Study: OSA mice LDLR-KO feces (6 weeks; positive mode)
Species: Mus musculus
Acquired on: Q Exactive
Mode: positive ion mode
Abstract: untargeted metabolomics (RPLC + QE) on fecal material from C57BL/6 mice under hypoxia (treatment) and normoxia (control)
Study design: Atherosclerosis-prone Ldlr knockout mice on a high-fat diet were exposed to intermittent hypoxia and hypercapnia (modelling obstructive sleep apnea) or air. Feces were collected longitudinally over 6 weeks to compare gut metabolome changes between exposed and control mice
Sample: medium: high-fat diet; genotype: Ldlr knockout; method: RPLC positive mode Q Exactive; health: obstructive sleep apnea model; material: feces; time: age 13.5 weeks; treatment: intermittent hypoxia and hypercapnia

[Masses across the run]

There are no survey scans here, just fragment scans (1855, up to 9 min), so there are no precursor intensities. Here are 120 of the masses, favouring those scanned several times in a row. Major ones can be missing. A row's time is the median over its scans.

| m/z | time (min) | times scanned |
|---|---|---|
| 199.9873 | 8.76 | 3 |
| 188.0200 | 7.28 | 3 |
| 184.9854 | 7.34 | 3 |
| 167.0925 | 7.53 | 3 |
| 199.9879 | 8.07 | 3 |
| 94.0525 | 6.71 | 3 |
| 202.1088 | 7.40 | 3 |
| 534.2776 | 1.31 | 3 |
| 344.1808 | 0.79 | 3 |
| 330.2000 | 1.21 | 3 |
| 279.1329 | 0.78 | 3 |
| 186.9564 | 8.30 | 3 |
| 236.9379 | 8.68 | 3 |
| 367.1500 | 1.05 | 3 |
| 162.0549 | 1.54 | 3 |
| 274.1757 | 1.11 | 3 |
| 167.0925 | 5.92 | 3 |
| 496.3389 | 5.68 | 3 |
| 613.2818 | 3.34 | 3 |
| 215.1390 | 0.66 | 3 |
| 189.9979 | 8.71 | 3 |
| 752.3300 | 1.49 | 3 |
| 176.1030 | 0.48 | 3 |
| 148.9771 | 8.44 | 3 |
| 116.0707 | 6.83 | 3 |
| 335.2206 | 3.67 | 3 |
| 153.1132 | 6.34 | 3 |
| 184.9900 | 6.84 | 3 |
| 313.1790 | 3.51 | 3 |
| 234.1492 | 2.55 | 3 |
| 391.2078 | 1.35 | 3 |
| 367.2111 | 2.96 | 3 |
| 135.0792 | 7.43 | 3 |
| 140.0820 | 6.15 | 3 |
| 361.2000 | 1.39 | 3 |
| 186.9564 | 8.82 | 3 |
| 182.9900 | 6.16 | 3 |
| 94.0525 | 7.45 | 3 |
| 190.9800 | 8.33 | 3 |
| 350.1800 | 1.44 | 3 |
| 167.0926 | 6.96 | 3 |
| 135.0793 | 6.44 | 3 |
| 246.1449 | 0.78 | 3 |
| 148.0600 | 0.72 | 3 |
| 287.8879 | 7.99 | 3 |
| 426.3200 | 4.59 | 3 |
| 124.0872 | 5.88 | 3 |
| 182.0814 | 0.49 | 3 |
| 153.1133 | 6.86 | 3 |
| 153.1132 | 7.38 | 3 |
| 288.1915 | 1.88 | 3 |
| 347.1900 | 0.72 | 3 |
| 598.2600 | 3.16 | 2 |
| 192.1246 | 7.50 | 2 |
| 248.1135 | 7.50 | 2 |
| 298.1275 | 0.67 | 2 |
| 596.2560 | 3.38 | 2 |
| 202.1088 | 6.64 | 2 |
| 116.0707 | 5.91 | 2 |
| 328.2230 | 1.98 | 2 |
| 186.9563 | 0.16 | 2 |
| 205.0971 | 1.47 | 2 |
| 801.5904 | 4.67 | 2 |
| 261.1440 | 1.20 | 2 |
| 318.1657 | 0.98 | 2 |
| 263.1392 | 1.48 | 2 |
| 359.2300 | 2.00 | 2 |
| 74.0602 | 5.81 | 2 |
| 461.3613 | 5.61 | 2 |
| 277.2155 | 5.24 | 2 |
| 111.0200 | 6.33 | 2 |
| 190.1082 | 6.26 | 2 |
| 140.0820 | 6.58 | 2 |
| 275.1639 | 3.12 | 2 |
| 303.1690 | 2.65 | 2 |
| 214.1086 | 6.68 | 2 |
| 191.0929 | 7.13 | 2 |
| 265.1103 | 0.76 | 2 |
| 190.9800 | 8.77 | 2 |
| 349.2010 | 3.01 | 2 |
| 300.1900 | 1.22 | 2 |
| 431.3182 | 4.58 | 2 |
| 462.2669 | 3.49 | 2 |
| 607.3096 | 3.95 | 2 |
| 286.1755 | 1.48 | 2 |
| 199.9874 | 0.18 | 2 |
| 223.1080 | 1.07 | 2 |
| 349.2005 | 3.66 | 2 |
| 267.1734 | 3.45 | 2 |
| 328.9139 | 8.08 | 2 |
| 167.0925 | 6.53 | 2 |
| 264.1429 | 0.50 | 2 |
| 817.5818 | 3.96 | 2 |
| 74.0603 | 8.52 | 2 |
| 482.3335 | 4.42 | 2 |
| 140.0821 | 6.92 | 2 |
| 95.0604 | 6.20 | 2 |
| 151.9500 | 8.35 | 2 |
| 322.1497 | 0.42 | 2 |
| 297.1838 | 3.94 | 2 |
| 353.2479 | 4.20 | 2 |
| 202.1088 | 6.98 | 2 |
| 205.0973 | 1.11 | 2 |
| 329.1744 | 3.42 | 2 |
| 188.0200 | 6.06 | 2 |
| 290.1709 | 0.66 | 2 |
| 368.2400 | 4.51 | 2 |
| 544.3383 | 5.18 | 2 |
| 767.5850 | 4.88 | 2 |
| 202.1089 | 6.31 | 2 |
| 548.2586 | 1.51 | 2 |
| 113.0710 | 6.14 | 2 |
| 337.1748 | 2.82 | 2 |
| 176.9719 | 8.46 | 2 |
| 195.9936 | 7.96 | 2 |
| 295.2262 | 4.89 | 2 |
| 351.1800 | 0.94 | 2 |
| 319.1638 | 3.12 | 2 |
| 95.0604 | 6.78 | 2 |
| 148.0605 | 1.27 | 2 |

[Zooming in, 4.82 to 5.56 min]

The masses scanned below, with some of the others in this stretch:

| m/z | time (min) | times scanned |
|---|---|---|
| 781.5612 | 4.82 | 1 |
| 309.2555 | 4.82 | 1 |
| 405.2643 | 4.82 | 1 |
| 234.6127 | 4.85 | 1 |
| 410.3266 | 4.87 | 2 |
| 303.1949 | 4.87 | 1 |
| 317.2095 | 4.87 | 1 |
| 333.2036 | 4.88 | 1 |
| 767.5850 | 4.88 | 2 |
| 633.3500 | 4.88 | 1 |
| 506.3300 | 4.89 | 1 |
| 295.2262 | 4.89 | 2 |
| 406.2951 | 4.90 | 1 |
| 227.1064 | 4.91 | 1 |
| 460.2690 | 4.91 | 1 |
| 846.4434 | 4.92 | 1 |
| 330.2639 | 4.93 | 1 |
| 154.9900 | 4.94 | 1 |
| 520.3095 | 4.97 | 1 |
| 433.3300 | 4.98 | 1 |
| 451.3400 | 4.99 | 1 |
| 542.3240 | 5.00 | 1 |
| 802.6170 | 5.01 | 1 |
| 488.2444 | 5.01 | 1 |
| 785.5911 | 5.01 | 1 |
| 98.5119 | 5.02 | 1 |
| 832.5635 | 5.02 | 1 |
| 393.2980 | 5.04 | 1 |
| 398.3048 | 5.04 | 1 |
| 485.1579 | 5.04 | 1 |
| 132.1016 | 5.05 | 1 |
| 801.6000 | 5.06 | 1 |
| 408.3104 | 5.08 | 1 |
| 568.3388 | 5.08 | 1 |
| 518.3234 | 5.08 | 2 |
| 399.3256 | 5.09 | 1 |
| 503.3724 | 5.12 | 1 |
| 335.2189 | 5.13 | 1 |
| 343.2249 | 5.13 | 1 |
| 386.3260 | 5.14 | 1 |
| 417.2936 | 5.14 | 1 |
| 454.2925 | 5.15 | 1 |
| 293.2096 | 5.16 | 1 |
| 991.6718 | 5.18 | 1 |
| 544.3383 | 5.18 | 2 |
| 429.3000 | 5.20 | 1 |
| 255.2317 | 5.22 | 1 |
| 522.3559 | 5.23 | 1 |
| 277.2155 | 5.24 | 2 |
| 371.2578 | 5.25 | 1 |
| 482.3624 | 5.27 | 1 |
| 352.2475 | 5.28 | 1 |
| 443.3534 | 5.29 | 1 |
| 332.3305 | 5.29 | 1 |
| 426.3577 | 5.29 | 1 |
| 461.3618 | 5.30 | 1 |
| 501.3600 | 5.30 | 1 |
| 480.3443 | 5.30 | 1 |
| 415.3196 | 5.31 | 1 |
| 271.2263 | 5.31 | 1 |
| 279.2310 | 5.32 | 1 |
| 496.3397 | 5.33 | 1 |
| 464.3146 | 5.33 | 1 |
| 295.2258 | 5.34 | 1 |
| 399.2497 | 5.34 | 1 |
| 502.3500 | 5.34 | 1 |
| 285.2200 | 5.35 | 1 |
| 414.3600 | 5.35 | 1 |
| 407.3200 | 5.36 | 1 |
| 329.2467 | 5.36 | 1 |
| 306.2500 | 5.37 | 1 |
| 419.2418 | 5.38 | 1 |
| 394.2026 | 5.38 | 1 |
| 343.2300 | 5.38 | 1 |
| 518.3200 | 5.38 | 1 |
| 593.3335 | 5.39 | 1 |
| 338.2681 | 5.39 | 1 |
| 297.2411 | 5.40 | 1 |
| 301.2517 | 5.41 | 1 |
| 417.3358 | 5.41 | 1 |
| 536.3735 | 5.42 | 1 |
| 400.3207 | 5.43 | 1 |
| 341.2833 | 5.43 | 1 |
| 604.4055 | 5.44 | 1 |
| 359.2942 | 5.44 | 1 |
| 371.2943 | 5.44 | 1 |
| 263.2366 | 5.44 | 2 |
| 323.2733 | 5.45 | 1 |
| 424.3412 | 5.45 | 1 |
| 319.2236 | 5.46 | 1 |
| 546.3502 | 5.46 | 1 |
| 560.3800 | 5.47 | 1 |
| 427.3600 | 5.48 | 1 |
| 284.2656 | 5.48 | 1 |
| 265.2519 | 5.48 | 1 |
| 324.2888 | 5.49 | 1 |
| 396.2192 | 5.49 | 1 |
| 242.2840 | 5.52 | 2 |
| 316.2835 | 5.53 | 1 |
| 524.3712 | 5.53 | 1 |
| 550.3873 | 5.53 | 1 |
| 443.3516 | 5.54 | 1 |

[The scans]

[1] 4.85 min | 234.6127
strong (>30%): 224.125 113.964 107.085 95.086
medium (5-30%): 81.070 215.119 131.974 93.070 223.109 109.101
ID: Formula: undetermined. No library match.

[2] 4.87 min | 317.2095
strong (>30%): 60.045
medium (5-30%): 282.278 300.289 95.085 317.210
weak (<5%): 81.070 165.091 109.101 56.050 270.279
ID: Ion C20H29O3+, likely [M+H]+ of C20H28O3; structure open. Much of the strong signal is not assigned to this ion.

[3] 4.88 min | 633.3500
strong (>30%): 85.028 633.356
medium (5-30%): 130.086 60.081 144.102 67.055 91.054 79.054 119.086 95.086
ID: Small ions: 119.086 C9H11+, 95.086 C7H11+, 91.054 C7H7+, 85.028 C4H5O2+, 79.054 C6H7+, 67.055 C5H7+, 60.081 C3H10N+. Formula: undetermined. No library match.

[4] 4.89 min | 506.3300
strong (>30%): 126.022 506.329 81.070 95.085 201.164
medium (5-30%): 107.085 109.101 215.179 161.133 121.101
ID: [M+H-2H2O]+ of C29H51NO6S; a weak lead is 3alpha,7alpha-dihydroxy-5beta-cholestan-26-oyl taurine, CC(CCCC(C)C1CCC2C3C(O)CC4CC(O)CCC4(C)C3CCC12C)C(=O)NCCS(=O)(=O)O or something close to it. (p = 0.51). Likely class: Steroids and steroid derivatives.
Ranked candidates for C29H51NO6S [M+H-2H2O]+:
39% 3alpha,7alpha-dihydroxy-5beta-cholestan-26-oyl taurine, CC(CCCC(C)C1CCC2C3C(O)CC4CC(O)CCC4(C)C3CCC12C)C(=O)NCCS(=O)(=O)O
61% none of these
Assigned peaks:
81.070 = C6H9+
95.085 = C7H11+
107.085 = C8H11+
109.101 = C8H13+
121.101 = C9H13+
126.022 = C2H8NO3S+
161.133 = C12H17+
201.164 = C15H21+
215.179 = C16H23+
506.329 = C29H48NO4S+ precursor

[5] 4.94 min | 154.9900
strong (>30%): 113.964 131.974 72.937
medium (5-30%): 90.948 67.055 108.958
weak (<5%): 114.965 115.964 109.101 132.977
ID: Reads as inorganic or metal-containing ion. (p = 0.80)

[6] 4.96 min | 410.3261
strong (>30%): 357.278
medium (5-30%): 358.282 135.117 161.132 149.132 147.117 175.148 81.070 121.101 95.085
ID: Likely Deoxycholic acid, CC(CCC(=O)O)C1CCC2C3CCC4CC(O)CCC4(C)C3CC(O)C12C or a close isomer (C24H40O4, [M+NH4]+). (p = 0.85). Likely class: Steroids and steroid derivatives.
Ranked candidates for C24H40O4 [M+NH4]+:
41% Deoxycholic acid, CC(CCC(=O)O)C1CCC2C3CCC4CC(O)CCC4(C)C3CC(O)C12C
8% Hyodeoxycholic acid, CC(CCC(=O)O)C1CCC2C3CC(O)C4CC(O)CCC4(C)C3CCC12C
8% ChenoDeoxyCholic acid, CC(CCC(=O)O)C1CCC2C3C(O)CC4CC(O)CCC4(C)C3CCC12C
4% CC(CCC(=O)O)C1CCC2C3CCC4CC(O)CCC4(C)C3C(O)CC12C
4% 11beta,12beta-Dihydroxy-5beta-cholan-24-oic Acid, CC(CCC(=O)O)C1CCC2C3CCC4CCCCC4(C)C3C(O)C(O)C12C
35% none of these
Assigned peaks:
81.070 = C6H9+
95.085 = C7H11+
121.101 = C9H13+
135.117 = C10H15+
147.117 = C11H15+
149.132 = C11H17+
161.132 = C12H17+
175.148 = C13H19+
357.278 = C24H37O2+ loss of 2 H2O + NH3

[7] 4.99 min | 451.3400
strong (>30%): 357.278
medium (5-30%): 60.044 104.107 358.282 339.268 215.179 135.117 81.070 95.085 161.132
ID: [M+H]+ of C27H46O5; a weak lead is CC(CCC(=O)OCCCO)C1CCC2C3C(O)CC4CC(O)CCC4(C)C3CCC12C or something close to it. (p = 0.56).
Assigned peaks:
81.070 = C6H9+
95.085 = C7H11+
135.117 = C10H15+
161.132 = C12H17+
215.179 = C16H23+
339.268 = C24H35O+
357.278 = C24H37O2+

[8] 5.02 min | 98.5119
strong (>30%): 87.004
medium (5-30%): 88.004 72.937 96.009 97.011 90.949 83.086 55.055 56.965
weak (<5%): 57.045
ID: Formula: undetermined. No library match.

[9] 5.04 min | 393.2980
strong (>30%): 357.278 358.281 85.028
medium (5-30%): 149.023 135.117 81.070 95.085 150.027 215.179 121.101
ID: Ion C24H41O4+, likely [M+H]+ of C24H40O4; structure open. (p = 0.92). Likely class: Steroids and steroid derivatives.
Ranked candidates:
7% Hyodeoxycholic acid, CC(CCC(=O)O)C1CCC2C3CC(O)C4CC(O)CCC4(C)C3CCC12C as [M+H]+
6% 1beta,3alpha-Dihydroxy-5beta-cholan-24-oic Acid, CC(CCC(=O)O)C1CCC2C3CCC4CC(O)CC(O)C4(C)C3CCC12C as [M+H]+
6% Deoxycholic acid, CC(CCC(=O)O)C1CCC2C3CCC4CC(O)CCC4(C)C3CC(O)C12C as [M+H]+
6% CC(CCC(=O)O)C1CCC(C)C2C(O)CC3CC(O)CCC3(C)C2CC(O)C1 as [M+H-H2O]+
5% CC(CCC(=O)O)C1CCC2C3CCC4CC(O)CCC4(C)C3C(O)CC12C as [M+H]+
70% none of these
Assigned peaks:
81.070 = C6H9+
85.028 = C4H5O2+
95.085 = C7H11+
121.101 = C9H13+
135.117 = C10H15+
149.023 = C8H5O3+
215.179 = C16H23+ loss of C8H18O4
357.278 = C24H37O2+ loss of 2 H2O

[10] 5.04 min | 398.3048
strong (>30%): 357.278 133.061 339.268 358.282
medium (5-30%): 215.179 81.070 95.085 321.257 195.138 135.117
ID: Best ion formula, uncertain: C26H40NO2+. (p = 0.65).
Ranked candidates for C26H43NO4 [M+H-2H2O]+:
10% CC(=O)NC1CC2CC(O)CCC2(C)C2CCC3(C)C(C(C)CCC(=O)O)CCC3C12
7% CC(=O)NC1CCC2(C)C(C1)CC(O)C1C2CCC2(C)C(C(C)CCC(=O)O)CCC12 (in silico)
83% none of these
Assigned peaks:
81.070 = C6H9+
95.085 = C7H11+
135.117 = C10H15+
195.138 = C12H19O2+
215.179 = C16H23+ loss of C10H17NO2
321.257 = C24H33+ loss of C2H7NO2
339.268 = C24H35O+ loss of C2H5NO
357.278 = C24H37O2+ loss of C2H3N

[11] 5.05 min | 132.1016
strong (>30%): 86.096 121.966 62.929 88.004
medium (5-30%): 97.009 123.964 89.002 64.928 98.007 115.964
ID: Ion C6H14NO2+, likely [M+H]+ of C6H13NO2; structure open. Much of the strong signal is not assigned to this ion.

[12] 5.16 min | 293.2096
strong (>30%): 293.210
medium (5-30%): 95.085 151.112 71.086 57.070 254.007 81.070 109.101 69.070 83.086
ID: Small ions: 109.101 C8H13+, 95.085 C7H11+, 83.086 C6H11+, 81.070 C6H9+, 71.086 C5H11+, 69.070 C5H9+, 57.070 C4H9+. Formula: undetermined. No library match.

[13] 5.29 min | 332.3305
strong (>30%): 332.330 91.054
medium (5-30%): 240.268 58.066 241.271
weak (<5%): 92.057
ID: [M]+ of C23H42N: Benzyl-dimethyl-tetradecylammonium, CCCCCCCCCCCCCC[N+](C)(C)Cc1ccccc1, or an isomer much like it. (p = 0.97). Likely class: Benzene and substituted derivatives.
Assigned peaks:
58.066 = C3H8N+
91.054 = C7H7+
240.268 = C16H34N+ loss of C7H8
332.330 = C23H42N+ precursor

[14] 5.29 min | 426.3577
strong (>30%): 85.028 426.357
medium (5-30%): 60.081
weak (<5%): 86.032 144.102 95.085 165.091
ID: Composition C25H48NO4+; not identified further. (p = 1.00). Likely class: Fatty Acyls.
Assigned peaks:
60.081 = C3H10N+
85.028 = C4H5O2+
426.357 = C25H48NO4+ precursor

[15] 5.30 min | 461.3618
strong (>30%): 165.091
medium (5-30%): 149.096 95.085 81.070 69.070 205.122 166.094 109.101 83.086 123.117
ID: Composition C29H49O4+; not identified further. (p = 1.00). Likely class: Prenol lipids.
Assigned peaks:
69.070 = C5H9+
81.070 = C6H9+
83.086 = C6H11+
95.085 = C7H11+
109.101 = C8H13+
123.117 = C9H15+
149.096 = C10H13O+
165.091 = C10H13O2+
205.122 = C13H17O2+

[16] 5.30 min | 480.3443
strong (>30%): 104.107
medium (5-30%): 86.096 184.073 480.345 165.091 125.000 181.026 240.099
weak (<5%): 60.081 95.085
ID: Ion C24H51NO6P+, likely [M+H]+ of C24H50NO6P; structure open. (p = 0.98). Likely class: Glycerophospholipids.
Assigned peaks:
60.081 = C3H10N+
86.096 = C5H12N+
104.107 = C5H14NO+
125.000 = C2H6O4P+
165.091 = C10H13O2+
181.026 = C5H10O5P+
184.073 = C5H15NO4P+
240.099 = C8H19NO5P+
480.345 = C24H51NO6P+ precursor

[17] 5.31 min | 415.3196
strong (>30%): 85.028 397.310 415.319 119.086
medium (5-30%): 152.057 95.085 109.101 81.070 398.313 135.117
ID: Composition C27H43O3+; not identified further. (p = 1.00). Likely class: Steroids and steroid derivatives.
Assigned peaks:
81.070 = C6H9+
85.028 = C4H5O2+
95.085 = C7H11+
109.101 = C8H13+
119.086 = C9H11+
135.117 = C10H15+
397.310 = C27H41O2+ loss of H2O
415.319 = C27H43O3+ precursor

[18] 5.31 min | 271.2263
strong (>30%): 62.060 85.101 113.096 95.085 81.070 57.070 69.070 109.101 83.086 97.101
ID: Ion C16H31O3+, likely [M+H]+ of C16H30O3; structure open. (p = 0.94). Likely class: Fatty Acyls.
Assigned peaks:
57.070 = C4H9+
69.070 = C5H9+
81.070 = C6H9+ loss of C10H22O3
83.086 = C6H11+ loss of C10H20O3
85.101 = C6H13+ loss of C10H18O3
95.085 = C7H11+ loss of C9H20O3
97.101 = C7H13+ loss of C9H18O3
109.101 = C8H13+ loss of C8H18O3
113.096 = C7H13O+ loss of C9H18O2

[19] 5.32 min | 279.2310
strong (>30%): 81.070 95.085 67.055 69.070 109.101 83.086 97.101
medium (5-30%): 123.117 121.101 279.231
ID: Composition C18H31O2+; not identified further. (p = 1.00). Likely class: Fatty Acyls.
Assigned peaks:
67.055 = C5H7+
69.070 = C5H9+
81.070 = C6H9+ loss of C12H22O2
83.086 = C6H11+ loss of C12H20O2
95.085 = C7H11+ loss of C11H20O2
97.101 = C7H13+ loss of C11H18O2
109.101 = C8H13+ loss of C10H18O2
121.101 = C9H13+ loss of C9H18O2
123.117 = C9H15+ loss of C9H16O2
279.231 = C18H31O2+ precursor

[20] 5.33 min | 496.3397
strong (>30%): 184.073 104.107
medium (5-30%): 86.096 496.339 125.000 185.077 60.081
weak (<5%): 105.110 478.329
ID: Level 3: LPC 16:0 | C24H50NO7P | [M+H]+.
Assigned peaks:
60.081 = C3H10N+
86.096 = C5H12N+
104.107 = C5H14NO+
125.000 = C2H6O4P+
184.073 = C5H15NO4P+
496.339 = C24H51NO7P+ precursor

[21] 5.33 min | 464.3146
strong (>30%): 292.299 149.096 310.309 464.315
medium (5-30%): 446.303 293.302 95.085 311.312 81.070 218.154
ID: Probably LPE O-18:2, C23H46NO6P, as [M+H]+. (p = 0.80).
Assigned peaks:
81.070 = C6H9+
95.085 = C7H11+
149.096 = C10H13O+
218.154 = C14H20NO+
292.299 = C20H38N+ loss of C3H9O6P
310.309 = C20H40NO+ loss of C3H7O5P
446.303 = C23H45NO5P+ loss of H2O
464.315 = C23H47NO6P+ precursor

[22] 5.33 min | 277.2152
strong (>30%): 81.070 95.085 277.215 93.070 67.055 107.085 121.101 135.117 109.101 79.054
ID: Composition C18H29O2+; not identified further. (p = 1.00). Likely class: Fatty Acyls.
Assigned peaks:
67.055 = C5H7+
79.054 = C6H7+ loss of C12H22O2
81.070 = C6H9+ loss of C12H20O2
93.070 = C7H9+ loss of C11H20O2
95.085 = C7H11+ loss of C11H18O2
107.085 = C8H11+ loss of C10H18O2
109.101 = C8H13+ loss of C10H16O2
121.101 = C9H13+ loss of C9H16O2
135.117 = C10H15+ loss of C8H14O2
277.215 = C18H29O2+ precursor

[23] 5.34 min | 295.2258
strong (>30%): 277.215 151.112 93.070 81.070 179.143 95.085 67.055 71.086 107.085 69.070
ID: Ion C18H31O3+, likely [M+H]+ of C18H30O3; structure open. (p = 0.99). Likely class: Fatty Acyls.
Assigned peaks:
67.055 = C5H7+
69.070 = C5H9+
71.086 = C5H11+
81.070 = C6H9+
93.070 = C7H9+
95.085 = C7H11+
107.085 = C8H11+ loss of C10H20O3
151.112 = C10H15O+ loss of C8H16O2
179.143 = C12H19O+ loss of C6H12O2
277.215 = C18H29O2+ loss of H2O

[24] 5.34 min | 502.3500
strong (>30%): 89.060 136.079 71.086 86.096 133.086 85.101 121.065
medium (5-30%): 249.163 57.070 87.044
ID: Small ions: 89.060 C4H9O2+, 87.044 C4H7O2+, 86.096 C5H12N+, 85.101 C6H13+, 71.086 C5H11+, 57.070 C4H9+. Formula: undetermined. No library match.

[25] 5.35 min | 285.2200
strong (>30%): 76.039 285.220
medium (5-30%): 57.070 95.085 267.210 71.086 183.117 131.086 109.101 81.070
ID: Composition C18H30NaO+; not identified further. This ion alone may not settle the call. (p = 0.97).
Assigned peaks:
57.070 = C4H9+
71.086 = C5H11+
81.070 = C6H9+
95.085 = C7H11+ loss of C11H19NaO
109.101 = C8H13+ loss of C10H17NaO
131.086 = C10H11+
285.220 = C18H30NaO+ precursor

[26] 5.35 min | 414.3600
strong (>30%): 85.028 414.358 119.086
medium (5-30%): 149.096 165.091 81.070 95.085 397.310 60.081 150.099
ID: Fragments are those of a acylcarnitine. Mass fits CAR 17:0, C24H47NO4, as [M+H]+.
Assigned peaks:
60.081 = C3H10N+
81.070 = C6H9+
85.028 = C4H5O2+
95.085 = C7H11+
119.086 = C9H11+
149.096 = C10H13O+
165.091 = C10H13O2+
414.358 = C24H48NO4+ precursor

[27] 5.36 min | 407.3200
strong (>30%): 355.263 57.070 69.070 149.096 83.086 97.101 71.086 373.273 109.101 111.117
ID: Small ions: 111.117 C8H15+, 109.101 C8H13+, 97.101 C7H13+, 83.086 C6H11+, 71.086 C5H11+, 69.070 C5H9+, 57.070 C4H9+. Formula: undetermined. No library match.

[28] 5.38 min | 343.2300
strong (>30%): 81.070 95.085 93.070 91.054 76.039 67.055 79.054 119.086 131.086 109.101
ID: Small ions: 131.086 C10H11+, 119.086 C9H11+, 109.101 C8H13+, 95.085 C7H11+, 93.070 C7H9+, 91.054 C7H7+, 81.070 C6H9+, 79.054 C6H7+, 76.039 C2H6NO2+, 67.055 C5H7+. Formula: undetermined. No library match.

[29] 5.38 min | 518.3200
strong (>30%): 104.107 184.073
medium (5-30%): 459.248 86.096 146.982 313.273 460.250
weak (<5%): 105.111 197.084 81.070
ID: Appears at about the same time as scan 20, and the two masses fit one molecule, C24H50NO7P, as [M+H]+ there and [M+Na]+ here. Lipid LPC 16:0 (C24H50NO7P, [M+Na]+), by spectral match.
Assigned peaks:
81.070 = C6H9+
86.096 = C5H12N+
104.107 = C5H14NO+
146.982 = C2H5NaO4P+
313.273 = C19H37O3+
459.248 = C21H41NaO7P+ loss of C3H9N

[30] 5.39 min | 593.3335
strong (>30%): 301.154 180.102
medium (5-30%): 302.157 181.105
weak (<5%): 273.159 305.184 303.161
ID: Composition C33H45N4O6+; not identified further. (p = 1.00). Likely class: Tetrapyrroles and derivatives.
Assigned peaks:
180.102 = C10H14NO2+
301.154 = C17H21N2O3+

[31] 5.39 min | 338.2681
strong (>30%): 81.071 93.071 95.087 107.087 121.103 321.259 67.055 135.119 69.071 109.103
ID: Composition C20H36NO3+; not identified further. This scan alone may not settle the call.

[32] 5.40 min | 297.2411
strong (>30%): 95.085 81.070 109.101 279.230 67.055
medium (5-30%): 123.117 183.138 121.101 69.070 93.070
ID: Composition C18H33O3+; not identified further. (p = 1.00).
Assigned peaks:
67.055 = C5H7+
69.070 = C5H9+
81.070 = C6H9+
93.070 = C7H9+
95.085 = C7H11+
109.101 = C8H13+ loss of C10H20O3
121.101 = C9H13+ loss of C9H20O3
123.117 = C9H15+ loss of C9H18O3
183.138 = C11H19O2+ loss of C7H14O
279.230 = C18H31O2+ loss of H2O

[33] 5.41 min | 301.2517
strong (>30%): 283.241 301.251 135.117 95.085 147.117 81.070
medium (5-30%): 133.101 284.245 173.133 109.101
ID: Composition C21H33O+; not identified further. (p = 1.00). Likely class: Steroids and steroid derivatives.
Assigned peaks:
81.070 = C6H9+
95.085 = C7H11+
109.101 = C8H13+ loss of C13H20O
133.101 = C10H13+ loss of C11H20O
135.117 = C10H15+ loss of C11H18O
147.117 = C11H15+ loss of C10H18O
173.133 = C13H17+ loss of C8H16O
283.241 = C21H31+ loss of H2O
301.251 = C21H33O+ precursor

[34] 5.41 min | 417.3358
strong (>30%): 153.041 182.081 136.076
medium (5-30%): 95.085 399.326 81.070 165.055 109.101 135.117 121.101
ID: Composition C27H45O3+; not identified further. (p = 0.97). Likely class: Steroids and steroid derivatives.
Ranked candidates:
7% Calcitriol, C=C1C(=CC=C2CCCC3(C)C2CCC3C(C)CCCC(C)(C)O)CC(O)CC1O as [M+H]+
6% 3-hydroxy-5-cholestenoic acid, CC(CCCC(C)C1CCC2C3CC=C4CC(O)CCC4(C)C3CCC12C)C(=O)O as [M+H]+
3% CC(CCC(O)C(C)C(=O)O)C1CCC2C3CCC4CC(O)CCC4(C)C3CCC12C as [M+H-H2O]+
84% none of these
Assigned peaks:
81.070 = C6H9+
95.085 = C7H11+
109.101 = C8H13+
121.101 = C9H13+
135.117 = C10H15+
165.055 = C9H9O3+
399.326 = C27H43O2+ loss of H2O

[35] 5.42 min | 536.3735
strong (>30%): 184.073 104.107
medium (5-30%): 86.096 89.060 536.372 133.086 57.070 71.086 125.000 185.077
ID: Level 3: LPC 19:1 | C27H54NO7P | [M+H]+.
Assigned peaks:
57.070 = C4H9+
71.086 = C5H11+
86.096 = C5H12N+
104.107 = C5H14NO+
125.000 = C2H6O4P+
184.073 = C5H15NO4P+
536.372 = C27H55NO7P+ precursor

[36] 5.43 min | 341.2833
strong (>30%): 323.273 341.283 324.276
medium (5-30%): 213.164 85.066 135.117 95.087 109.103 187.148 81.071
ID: Composition C24H37O+; not identified further. (p = 1.00). Likely class: Steroids and steroid derivatives.
Ranked candidates:
4% CC(CCC=O)C1CCC2C3CCC4CC(O)CCC4(C)C3=CCC12C as [M+H-H2O]+
3% CC(=O)CCCC1CCC2C3CC=C4CC(O)CCC4(C)C3CCC12C as [M+H-H2O]+
3% Lithocholic acid, CC(CCC(=O)O)C1CCC2C3CCC4CC(O)CCC4(C)C3CCC12C as [M+H-2H2O]+
90% none of these
Assigned peaks:
135.117 = C10H15+
187.148 = C14H19+ loss of C10H18O
213.164 = C16H21+ loss of C8H16O
323.273 = C24H35+ loss of H2O
341.283 = C24H37O+ precursor

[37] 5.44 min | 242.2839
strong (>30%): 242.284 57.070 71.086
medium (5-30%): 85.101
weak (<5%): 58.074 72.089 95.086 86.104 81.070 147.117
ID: Composition C16H36N+; not identified further. (p = 1.00). Likely class: Organonitrogen compounds.
Assigned peaks:
57.070 = C4H9+ loss of C12H27N
71.086 = C5H11+ loss of C11H25N
85.101 = C6H13+ loss of C10H23N
242.284 = C16H36N+ precursor

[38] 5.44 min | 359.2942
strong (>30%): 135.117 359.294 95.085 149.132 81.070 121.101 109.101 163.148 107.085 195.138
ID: Composition C24H39O2+; not identified further. (p = 1.00).
Assigned peaks:
81.070 = C6H9+
95.085 = C7H11+
107.085 = C8H11+
109.101 = C8H13+
121.101 = C9H13+
135.117 = C10H15+
149.132 = C11H17+
163.148 = C12H19+ loss of C12H20O2
195.138 = C12H19O2+ loss of C12H20
359.294 = C24H39O2+ precursor

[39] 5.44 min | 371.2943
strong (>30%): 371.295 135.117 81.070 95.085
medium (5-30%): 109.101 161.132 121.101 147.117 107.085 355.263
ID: Composition C25H39O2+; not identified further. (p = 1.00). Likely class: Steroids and steroid derivatives.
Assigned peaks:
81.070 = C6H9+
95.085 = C7H11+
107.085 = C8H11+
109.101 = C8H13+
121.101 = C9H13+
135.117 = C10H15+
147.117 = C11H15+
161.132 = C12H17+
355.263 = C24H35O2+ loss of CH4
371.295 = C25H39O2+ precursor

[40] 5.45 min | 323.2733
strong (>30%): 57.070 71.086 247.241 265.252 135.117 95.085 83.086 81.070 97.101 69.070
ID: Best ion formula, uncertain: C24H35+. This spectrum alone may not be enough to confirm it. (p = 0.58).
Assigned peaks:
57.070 = C4H9+
69.070 = C5H9+
71.086 = C5H11+
81.070 = C6H9+
83.086 = C6H11+
95.085 = C7H11+
97.101 = C7H13+
135.117 = C10H15+ loss of C14H20
247.241 = C18H31+ loss of C6H4

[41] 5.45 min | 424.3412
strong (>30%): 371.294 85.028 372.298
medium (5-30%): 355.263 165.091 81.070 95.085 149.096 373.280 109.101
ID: Likely Methyl Deoxycholate, COC(=O)CCC(C)C1CCC2C3CCC4CC(O)CCC4(C)C3CC(O)C12C or a close isomer (C25H42O4, [M+NH4]+). (p = 0.74). Likely class: Steroids and steroid derivatives.
Ranked candidates for C25H42O4 [M+NH4]+:
24% Methyl Deoxycholate, COC(=O)CCC(C)C1CCC2C3CCC4CC(O)CCC4(C)C3CC(O)C12C
6% COC(=O)CCC(C)C1CCC2C3C(O)CC4CC(O)CCC4(C)C3CCC12C
5% COC(=O)CCC(C)C1CCC2C3CC(O)C4CC(O)CCC4(C)C3CCC12C
65% none of these
Assigned peaks:
81.070 = C6H9+
85.028 = C4H5O2+
95.085 = C7H11+
109.101 = C8H13+
149.096 = C10H13O+
165.091 = C10H13O2+
371.294 = C25H39O2+ loss of 2 H2O + NH3

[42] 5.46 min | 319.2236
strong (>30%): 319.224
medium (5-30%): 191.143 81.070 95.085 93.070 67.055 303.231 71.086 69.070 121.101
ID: Ion C18H32NaO3+, likely [M+Na]+ of C18H32O3; structure open. This scan alone may not settle the call. (p = 0.72).
Assigned peaks:
67.055 = C5H7+
69.070 = C5H9+
71.086 = C5H11+
81.070 = C6H9+
93.070 = C7H9+
95.085 = C7H11+
121.101 = C9H13+ loss of C9H19NaO3
191.143 = C13H19O+
319.224 = C18H32NaO3+ precursor

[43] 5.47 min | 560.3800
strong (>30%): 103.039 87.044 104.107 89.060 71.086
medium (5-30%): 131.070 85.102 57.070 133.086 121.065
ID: Composition C29H54NO9+; not identified further. (p = 0.99).
Assigned peaks:
57.070 = C4H9+
71.086 = C5H11+
85.102 = C6H13+
87.044 = C4H7O2+
89.060 = C4H9O2+
103.039 = C4H7O3+
121.065 = C8H9O+
131.070 = C6H11O3+
133.086 = C6H13O3+

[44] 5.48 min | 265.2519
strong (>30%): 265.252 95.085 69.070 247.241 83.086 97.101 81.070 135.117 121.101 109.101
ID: Composition C18H33O+; not identified further. (p = 1.00). Likely class: Fatty Acyls.
Assigned peaks:
69.070 = C5H9+ loss of C13H24O
81.070 = C6H9+ loss of C12H24O
83.086 = C6H11+ loss of C12H22O
95.085 = C7H11+ loss of C11H22O
97.101 = C7H13+ loss of C11H20O
109.101 = C8H13+ loss of C10H20O
121.101 = C9H13+ loss of C9H20O
135.117 = C10H15+ loss of C8H18O
247.241 = C18H31+ loss of H2O
265.252 = C18H33O+ precursor

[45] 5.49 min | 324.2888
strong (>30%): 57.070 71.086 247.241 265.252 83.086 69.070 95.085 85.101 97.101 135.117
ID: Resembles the [M+H]+ spectrum of FA 18:1 amide (m/z 282.2791); the precursor differs by +C2H2O. So [M+H]+ of C20H37NO2. Probably an acetyl group added; the site is not known. The scaffold is a hypothesis.
Assigned peaks:
57.070 = C4H9+
69.070 = C5H9+
71.086 = C5H11+
83.086 = C6H11+
85.101 = C6H13+
95.085 = C7H11+
97.101 = C7H13+
135.117 = C10H15+ loss of C10H23NO2
247.241 = C18H31+ loss of C2H7NO2
265.252 = C18H33O+ loss of C2H5NO

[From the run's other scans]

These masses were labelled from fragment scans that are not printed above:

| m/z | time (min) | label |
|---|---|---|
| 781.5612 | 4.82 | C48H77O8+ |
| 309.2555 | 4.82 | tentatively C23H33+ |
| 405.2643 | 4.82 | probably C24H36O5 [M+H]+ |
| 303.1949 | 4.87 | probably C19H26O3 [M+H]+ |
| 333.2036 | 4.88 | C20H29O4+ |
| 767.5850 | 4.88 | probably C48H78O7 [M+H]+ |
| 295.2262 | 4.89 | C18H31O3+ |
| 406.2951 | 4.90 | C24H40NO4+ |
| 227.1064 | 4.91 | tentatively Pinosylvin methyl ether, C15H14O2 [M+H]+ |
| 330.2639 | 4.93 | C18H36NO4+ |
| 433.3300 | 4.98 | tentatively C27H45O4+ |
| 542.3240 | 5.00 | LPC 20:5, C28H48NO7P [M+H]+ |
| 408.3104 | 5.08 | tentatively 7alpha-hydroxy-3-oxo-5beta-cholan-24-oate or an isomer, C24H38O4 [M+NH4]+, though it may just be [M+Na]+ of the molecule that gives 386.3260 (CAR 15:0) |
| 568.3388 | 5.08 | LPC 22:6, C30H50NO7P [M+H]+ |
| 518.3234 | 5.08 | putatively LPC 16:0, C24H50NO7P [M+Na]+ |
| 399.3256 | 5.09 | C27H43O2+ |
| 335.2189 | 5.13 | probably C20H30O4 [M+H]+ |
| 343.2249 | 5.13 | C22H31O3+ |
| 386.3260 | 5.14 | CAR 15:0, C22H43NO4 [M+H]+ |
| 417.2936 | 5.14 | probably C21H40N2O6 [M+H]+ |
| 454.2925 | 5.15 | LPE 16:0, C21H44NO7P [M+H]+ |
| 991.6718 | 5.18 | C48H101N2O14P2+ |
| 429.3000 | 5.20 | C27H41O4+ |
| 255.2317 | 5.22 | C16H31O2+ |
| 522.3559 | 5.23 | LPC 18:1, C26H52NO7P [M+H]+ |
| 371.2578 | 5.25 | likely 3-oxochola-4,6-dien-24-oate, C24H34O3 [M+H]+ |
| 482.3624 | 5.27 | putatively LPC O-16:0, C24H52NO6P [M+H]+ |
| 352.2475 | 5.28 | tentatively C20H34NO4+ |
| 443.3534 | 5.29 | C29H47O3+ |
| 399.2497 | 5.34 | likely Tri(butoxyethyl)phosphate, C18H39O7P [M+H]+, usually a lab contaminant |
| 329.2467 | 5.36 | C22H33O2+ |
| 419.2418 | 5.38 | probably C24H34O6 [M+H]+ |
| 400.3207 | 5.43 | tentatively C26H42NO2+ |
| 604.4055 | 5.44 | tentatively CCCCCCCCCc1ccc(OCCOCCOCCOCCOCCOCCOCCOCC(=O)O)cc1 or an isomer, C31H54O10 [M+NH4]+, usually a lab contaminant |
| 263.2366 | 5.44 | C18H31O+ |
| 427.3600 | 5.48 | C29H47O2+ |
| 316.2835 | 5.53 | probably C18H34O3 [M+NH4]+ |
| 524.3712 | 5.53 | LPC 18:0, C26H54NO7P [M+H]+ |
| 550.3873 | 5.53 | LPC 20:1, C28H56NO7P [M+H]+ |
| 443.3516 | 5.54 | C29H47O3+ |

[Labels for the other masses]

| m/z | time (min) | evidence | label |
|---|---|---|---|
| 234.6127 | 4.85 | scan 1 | unassigned |
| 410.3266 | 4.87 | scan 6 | likely Deoxycholic acid or an isomer, C24H40O4 [M+NH4]+ |
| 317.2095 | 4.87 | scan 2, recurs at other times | probably C20H28O3 [M+H]+ (the spectrum may be mixed) (perhaps background, or a peak's tail) |
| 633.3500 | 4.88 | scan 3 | unassigned |
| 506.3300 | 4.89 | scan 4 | tentatively 3alpha,7alpha-dihydroxy-5beta-cholestan-26-oyl taurine or an isomer, C29H51NO6S [M+H-2H2O]+ |
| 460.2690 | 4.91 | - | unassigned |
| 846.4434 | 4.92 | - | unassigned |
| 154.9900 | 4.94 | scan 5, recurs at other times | probably an inorganic or metal-containing ion (perhaps background, or a peak's tail) |
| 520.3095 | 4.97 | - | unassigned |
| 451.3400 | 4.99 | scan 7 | tentatively CC(CCC(=O)OCCCO)C1CCC2C3C(O)CC4CC(O)CCC4(C)C3CCC12C or an isomer, C27H46O5 [M+H]+ |
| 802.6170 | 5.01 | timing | probably [2M+NH4]+ of the molecule that gives 393.2980 (C24H40O4) |
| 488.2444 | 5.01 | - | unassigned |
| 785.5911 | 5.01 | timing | probably [2M+H]+ of the molecule that gives 393.2980 (C24H40O4) |
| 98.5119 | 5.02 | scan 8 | unassigned |
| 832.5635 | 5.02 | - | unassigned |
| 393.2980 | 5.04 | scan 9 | probably C24H40O4 [M+H]+ |
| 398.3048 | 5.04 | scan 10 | tentatively C26H40NO2+ |
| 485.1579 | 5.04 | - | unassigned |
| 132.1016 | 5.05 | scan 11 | probably C6H13NO2 [M+H]+ (the spectrum may be mixed) |
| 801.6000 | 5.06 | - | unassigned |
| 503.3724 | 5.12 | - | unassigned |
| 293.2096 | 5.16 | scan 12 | unassigned |
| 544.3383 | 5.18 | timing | probably [M+Na]+ of the molecule that gives 522.3559 (LPC 18:1) |
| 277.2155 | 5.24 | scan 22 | C18H29O2+ |
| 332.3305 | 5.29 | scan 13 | Benzyl-dimethyl-tetradecylammonium or an isomer, C23H42N [M]+, usually a lab contaminant |
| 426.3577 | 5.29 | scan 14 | C25H48NO4+ |
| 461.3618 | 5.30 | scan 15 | C29H49O4+ |
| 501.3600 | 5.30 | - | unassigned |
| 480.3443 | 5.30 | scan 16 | probably C24H50NO6P [M+H]+ |
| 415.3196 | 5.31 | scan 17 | C27H43O3+ |
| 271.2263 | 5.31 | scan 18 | probably C16H30O3 [M+H]+ |
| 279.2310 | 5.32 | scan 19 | C18H31O2+ |
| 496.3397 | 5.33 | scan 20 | LPC 16:0, C24H50NO7P [M+H]+ |
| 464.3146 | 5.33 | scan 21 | likely LPE O-18:2, C23H46NO6P [M+H]+ |
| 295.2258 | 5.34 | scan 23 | probably C18H30O3 [M+H]+ |
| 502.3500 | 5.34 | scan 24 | unassigned |
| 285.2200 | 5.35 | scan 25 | probably C18H30NaO+ |
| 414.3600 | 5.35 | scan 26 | CAR 17:0, C24H47NO4 [M+H]+ |
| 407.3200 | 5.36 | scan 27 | unassigned |
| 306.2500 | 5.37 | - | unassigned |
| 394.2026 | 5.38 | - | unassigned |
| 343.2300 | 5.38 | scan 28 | unassigned |
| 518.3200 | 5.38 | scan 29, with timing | probably [M+Na]+ of the molecule that gives 496.3397 (LPC 16:0) |
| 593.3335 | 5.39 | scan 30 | C33H45N4O6+ |
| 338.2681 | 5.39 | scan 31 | probably C20H36NO3+ |
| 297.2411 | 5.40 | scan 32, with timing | probably [M+H]+ of the molecule that gives 319.2236 (C18H32O3) |
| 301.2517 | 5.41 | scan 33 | C21H33O+ |
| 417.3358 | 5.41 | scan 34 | C27H45O3+ |
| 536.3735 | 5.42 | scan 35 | LPC 19:1, C27H54NO7P [M+H]+ |
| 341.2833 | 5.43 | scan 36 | C24H37O+ |
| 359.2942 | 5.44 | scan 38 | C24H39O2+ |
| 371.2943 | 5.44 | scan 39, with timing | probably [M+H-2H2O]+ of the molecule that gives 424.3412 (likely Methyl Deoxycholate or an isomer) |
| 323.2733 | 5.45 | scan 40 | tentatively C24H35+ |
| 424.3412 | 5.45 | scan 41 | likely Methyl Deoxycholate or an isomer, C25H42O4 [M+NH4]+ |
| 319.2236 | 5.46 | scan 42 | probably C18H32O3 [M+Na]+ |
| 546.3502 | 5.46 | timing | probably [M+Na]+ of the molecule that gives 524.3712 (LPC 18:0) |
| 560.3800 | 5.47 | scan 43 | C29H54NO9+ |
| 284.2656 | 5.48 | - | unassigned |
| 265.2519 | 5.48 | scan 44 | C18H33O+ |
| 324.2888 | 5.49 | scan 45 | probably C20H37NO2 [M+H]+ |
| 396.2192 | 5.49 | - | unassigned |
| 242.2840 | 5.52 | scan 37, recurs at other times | C16H36N+ (perhaps background, or a peak's tail) |

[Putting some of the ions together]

- At 5.04 min, 3 masses probably come from one molecule, C24H40O4: 393.2980 [M+H]+, 785.5911 [2M+H]+ and 802.6170 [2M+NH4]+.
- At 5.23 min, 2 masses probably come from one molecule, LPC 18:1 (C26H52NO7P): 522.3559 [M+H]+ and 544.3383 [M+Na]+.
- At 5.33 min, 2 masses probably come from one molecule, LPC 16:0 (C24H50NO7P): 496.3397 [M+H]+ and 518.3200 [M+Na]+.
- At 5.45 min, 2 masses probably come from one molecule, likely Methyl Deoxycholate or an isomer (C25H42O4): 424.3412 [M+NH4]+ and 371.2943 [M+H-2H2O]+.
- At 5.46 min, 2 masses probably come from one molecule, C18H32O3: 319.2236 [M+Na]+ and 297.2411 [M+H]+.
- At 5.53 min, 2 masses probably come from one molecule, LPC 18:0 (C26H54NO7P): 524.3712 [M+H]+ and 546.3502 [M+Na]+.